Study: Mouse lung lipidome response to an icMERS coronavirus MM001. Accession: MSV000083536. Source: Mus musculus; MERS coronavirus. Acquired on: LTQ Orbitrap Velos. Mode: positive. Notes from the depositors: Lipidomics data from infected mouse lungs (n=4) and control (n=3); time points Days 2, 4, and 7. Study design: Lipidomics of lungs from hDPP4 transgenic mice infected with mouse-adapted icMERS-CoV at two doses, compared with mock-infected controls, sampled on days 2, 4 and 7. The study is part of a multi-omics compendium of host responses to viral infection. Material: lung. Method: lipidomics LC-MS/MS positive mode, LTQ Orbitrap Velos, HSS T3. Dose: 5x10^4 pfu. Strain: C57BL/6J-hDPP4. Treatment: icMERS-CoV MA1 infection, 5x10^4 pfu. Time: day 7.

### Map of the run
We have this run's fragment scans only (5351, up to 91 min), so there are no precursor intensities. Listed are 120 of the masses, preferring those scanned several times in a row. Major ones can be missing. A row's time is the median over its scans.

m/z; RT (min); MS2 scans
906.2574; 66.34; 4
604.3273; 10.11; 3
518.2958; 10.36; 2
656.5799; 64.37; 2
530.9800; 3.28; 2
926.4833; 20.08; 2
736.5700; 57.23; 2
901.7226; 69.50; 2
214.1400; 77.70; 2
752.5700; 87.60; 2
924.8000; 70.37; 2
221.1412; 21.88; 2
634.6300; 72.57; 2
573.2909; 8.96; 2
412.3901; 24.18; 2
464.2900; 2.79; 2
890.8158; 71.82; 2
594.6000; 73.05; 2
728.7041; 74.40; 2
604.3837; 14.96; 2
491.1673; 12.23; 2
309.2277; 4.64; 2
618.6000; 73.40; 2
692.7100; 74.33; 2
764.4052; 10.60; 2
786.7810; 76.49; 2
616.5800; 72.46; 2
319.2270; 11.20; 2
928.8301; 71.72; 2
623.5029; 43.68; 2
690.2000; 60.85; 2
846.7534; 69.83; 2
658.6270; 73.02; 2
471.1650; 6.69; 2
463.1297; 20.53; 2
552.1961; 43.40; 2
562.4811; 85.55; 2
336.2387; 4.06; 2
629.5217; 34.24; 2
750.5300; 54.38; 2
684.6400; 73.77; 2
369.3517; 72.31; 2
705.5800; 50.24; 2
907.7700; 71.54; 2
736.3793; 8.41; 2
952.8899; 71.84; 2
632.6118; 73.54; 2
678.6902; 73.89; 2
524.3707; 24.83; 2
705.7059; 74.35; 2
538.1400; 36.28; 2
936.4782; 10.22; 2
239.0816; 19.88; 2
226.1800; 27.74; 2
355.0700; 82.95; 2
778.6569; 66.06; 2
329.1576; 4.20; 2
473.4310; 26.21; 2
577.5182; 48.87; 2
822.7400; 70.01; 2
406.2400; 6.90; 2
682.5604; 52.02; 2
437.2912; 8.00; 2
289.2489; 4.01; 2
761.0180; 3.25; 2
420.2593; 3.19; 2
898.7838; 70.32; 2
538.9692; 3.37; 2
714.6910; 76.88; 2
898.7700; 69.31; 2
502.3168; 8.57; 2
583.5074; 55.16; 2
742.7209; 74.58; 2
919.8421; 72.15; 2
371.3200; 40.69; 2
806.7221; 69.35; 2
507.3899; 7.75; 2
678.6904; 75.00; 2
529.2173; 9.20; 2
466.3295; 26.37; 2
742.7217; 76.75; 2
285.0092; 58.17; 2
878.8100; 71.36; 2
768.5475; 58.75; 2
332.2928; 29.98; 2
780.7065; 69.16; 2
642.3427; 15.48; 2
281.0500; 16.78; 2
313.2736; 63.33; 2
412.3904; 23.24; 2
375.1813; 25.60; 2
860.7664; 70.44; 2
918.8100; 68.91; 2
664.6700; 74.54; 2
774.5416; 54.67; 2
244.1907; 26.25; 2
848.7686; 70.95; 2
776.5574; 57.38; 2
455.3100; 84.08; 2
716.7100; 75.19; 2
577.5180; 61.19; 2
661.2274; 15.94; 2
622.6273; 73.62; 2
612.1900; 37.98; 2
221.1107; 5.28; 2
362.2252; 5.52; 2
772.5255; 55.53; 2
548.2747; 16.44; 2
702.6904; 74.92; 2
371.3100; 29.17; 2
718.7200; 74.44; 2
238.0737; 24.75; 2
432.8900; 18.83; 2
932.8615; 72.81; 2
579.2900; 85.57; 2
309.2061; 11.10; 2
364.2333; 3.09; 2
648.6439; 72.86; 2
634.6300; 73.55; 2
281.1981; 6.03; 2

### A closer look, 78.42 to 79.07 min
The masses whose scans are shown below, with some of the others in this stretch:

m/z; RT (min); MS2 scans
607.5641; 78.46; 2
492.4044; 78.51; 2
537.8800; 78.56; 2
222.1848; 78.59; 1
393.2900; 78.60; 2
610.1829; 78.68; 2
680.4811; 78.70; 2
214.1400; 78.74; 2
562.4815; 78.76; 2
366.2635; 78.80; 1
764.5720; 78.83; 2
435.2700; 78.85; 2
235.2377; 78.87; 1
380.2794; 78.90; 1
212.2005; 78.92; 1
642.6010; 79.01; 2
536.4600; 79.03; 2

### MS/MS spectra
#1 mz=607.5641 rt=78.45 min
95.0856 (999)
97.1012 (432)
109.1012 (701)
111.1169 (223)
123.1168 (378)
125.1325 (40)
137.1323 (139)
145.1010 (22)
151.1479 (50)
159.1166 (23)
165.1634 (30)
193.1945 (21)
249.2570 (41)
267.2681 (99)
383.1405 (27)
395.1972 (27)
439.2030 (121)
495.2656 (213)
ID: Composition C39H75O4+; not identified further.
Fragment ions: 95.0856 C7H11+ | 97.1012 C7H13+ | 109.1012 C8H13+ | 111.1169 C8H15+ | 123.1168 C9H15+ | 125.1325 C9H17+ | 137.1323 C10H17+ | 151.1479 C11H19+ | 249.2570 C18H33+ | 267.2681 C18H35O+

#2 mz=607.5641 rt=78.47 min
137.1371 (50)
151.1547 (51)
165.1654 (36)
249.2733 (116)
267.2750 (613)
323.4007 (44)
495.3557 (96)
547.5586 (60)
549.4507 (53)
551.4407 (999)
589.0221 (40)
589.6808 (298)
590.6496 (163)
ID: Composition C39H75O4+; not identified further. This scan alone may not settle the call.

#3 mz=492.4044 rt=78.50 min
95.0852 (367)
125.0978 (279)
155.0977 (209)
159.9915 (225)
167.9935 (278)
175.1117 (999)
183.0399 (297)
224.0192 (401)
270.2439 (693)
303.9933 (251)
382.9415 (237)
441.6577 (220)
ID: Ion formula probably C30H54NO4+.

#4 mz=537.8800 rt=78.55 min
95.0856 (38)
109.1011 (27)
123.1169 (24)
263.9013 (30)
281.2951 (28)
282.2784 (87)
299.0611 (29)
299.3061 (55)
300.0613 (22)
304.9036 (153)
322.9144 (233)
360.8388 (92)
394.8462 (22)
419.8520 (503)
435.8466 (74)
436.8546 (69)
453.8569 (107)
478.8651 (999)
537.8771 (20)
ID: Likely inorganic or metal-containing ion.

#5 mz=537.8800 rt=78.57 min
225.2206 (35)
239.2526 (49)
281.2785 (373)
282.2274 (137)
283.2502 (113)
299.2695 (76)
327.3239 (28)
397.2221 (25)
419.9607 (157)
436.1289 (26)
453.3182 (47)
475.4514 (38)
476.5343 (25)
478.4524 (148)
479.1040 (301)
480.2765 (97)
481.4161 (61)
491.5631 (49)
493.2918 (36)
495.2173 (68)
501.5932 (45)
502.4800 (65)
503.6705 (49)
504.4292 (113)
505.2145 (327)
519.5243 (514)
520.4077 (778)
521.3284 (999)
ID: Likely inorganic or metal-containing ion. This scan alone may not settle the call.

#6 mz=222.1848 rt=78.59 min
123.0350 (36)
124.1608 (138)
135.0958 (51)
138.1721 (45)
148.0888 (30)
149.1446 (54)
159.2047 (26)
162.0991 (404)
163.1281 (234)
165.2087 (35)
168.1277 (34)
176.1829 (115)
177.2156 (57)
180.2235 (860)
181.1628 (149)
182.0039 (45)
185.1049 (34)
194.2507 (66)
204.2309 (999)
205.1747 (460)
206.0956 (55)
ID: Ion formula probably C14H24NO+. Some main peaks are unassigned, so the spectrum may be mixed.

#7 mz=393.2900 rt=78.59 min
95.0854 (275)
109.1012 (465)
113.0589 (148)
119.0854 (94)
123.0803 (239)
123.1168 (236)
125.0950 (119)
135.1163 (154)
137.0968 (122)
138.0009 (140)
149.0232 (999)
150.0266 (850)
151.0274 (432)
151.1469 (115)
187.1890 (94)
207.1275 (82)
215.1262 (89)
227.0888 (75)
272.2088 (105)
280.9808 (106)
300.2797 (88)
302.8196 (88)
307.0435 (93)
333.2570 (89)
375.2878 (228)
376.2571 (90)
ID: Fragments with one fitting formula: 137.0968 C9H13O+, 135.1163 C10H15+, 123.1168 C9H15+, 119.0854 C9H11+, 109.1012 C8H13+, 95.0854 C7H11+.

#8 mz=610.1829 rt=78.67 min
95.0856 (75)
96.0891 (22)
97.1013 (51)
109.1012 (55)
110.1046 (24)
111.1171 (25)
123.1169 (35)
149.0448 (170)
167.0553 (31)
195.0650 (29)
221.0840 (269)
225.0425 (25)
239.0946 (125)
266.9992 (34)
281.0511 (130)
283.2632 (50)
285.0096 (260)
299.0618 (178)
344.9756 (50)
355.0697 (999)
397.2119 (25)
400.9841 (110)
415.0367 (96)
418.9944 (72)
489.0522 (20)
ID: Fragments with one fitting formula: 109.1012 C8H13+, 97.1013 C7H13+, 95.0856 C7H11+.

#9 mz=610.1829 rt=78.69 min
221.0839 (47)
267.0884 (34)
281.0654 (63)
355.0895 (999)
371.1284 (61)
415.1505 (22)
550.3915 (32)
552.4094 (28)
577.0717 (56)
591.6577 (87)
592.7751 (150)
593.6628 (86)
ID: Likely siloxane background ion. This scan alone may not settle the call.

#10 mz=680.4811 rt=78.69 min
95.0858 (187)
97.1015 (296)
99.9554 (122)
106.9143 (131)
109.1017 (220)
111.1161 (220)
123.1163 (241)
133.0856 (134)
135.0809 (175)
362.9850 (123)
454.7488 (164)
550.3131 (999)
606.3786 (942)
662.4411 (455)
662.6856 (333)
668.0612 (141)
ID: Fragments with one fitting formula: 135.0809 C9H11O+, 123.1163 C9H15+, 111.1161 C8H15+, 109.1017 C8H13+, 97.1015 C7H13+, 95.0858 C7H11+.

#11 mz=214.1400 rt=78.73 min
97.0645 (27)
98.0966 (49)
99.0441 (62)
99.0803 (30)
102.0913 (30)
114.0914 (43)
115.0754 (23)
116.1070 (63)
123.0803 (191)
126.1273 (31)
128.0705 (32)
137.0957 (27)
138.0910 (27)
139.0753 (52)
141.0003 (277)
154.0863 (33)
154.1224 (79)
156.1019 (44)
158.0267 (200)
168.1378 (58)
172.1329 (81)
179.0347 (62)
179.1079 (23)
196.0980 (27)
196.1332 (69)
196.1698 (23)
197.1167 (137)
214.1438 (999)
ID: No annotation.

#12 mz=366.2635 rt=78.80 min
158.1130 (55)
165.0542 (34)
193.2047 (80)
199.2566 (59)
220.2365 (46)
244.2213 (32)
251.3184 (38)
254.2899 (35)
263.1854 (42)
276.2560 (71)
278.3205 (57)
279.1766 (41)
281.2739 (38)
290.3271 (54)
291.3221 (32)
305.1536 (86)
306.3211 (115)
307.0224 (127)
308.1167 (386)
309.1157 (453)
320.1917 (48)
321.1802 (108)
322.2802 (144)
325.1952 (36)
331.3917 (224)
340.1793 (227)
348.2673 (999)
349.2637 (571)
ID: Ion formula probably C21H36NO4+. Some main peaks are unassigned, so the spectrum may be mixed.

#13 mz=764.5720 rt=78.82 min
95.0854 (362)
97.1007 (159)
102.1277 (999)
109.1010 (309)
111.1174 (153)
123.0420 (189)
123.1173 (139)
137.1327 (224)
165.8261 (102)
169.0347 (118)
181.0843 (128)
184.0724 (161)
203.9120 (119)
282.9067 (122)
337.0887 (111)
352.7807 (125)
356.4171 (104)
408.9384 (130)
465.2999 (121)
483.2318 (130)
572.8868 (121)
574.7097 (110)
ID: Fragments with one fitting formula: 137.1327 C10H17+, 123.1173 C9H15+, 111.1174 C8H15+, 109.1010 C8H13+, 102.1277 C6H16N+, 97.1007 C7H13+, 95.0854 C7H11+.

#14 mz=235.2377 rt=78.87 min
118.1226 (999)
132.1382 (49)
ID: Composition C12H31N2O2+; not identified further. This scan alone may not settle the call.
Fragment ions: 118.1226 C6H16NO+ | 132.1382 C7H18NO+

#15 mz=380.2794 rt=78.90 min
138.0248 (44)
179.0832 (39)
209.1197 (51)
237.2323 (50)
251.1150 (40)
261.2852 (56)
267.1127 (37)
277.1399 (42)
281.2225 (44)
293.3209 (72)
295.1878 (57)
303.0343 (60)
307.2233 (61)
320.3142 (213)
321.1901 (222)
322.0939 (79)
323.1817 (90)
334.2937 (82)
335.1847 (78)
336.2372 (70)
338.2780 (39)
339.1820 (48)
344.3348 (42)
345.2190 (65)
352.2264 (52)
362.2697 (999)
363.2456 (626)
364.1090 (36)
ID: C22H38NO4+; most likely C22H37NO4 as [M+H]+. No structure assigned.

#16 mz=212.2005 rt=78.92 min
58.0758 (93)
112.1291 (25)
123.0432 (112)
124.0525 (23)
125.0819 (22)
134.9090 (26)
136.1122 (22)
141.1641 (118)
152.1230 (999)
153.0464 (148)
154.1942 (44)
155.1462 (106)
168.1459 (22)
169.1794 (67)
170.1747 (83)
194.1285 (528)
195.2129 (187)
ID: Ion formula probably C13H26NO+. Some main peaks are unassigned, so the spectrum may be mixed.

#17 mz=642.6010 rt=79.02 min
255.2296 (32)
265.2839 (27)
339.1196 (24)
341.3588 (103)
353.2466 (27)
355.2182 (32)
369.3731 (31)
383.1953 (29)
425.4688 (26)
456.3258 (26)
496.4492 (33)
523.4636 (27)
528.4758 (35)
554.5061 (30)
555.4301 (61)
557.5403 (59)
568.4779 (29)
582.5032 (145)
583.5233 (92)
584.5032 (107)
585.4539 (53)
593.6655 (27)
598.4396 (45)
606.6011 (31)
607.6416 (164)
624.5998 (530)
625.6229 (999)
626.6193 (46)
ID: Ion formula probably C39H80NO5+.

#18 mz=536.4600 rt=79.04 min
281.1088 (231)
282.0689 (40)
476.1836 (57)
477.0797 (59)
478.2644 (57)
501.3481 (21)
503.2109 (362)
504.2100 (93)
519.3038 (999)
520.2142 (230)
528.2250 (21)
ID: Likely siloxane background ion. This scan alone may not settle the call.

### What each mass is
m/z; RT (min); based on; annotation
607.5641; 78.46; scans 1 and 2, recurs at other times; C39H75O4+ (perhaps background, or a peak's tail)
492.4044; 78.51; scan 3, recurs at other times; tentatively C30H54NO4+ (perhaps background, or a peak's tail)
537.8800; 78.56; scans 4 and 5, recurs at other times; probably an inorganic or metal-containing ion (perhaps background, or a peak's tail)
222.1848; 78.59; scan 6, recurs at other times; tentatively C14H24NO+ (the spectrum may be mixed) (perhaps background, or a peak's tail)
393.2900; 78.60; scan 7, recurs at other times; not assigned (perhaps background, or a peak's tail)
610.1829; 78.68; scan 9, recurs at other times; probably a siloxane background ion (perhaps background, or a peak's tail)
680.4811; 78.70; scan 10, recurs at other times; not assigned (perhaps background, or a peak's tail)
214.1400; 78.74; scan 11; not assigned
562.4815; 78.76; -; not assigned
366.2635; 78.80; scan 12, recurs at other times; tentatively C21H36NO4+ (the spectrum may be mixed) (perhaps background, or a peak's tail)
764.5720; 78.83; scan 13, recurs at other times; not assigned (perhaps background, or a peak's tail)
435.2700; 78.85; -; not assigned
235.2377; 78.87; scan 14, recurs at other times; probably C12H31N2O2+ (perhaps background, or a peak's tail)
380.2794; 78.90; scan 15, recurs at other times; probably C22H37NO4 [M+H]+ (perhaps background, or a peak's tail)
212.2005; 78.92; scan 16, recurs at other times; tentatively C13H26NO+ (the spectrum may be mixed) (perhaps background, or a peak's tail)
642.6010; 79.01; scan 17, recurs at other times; tentatively C39H80NO5+ (perhaps background, or a peak's tail)
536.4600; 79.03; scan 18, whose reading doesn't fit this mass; not assigned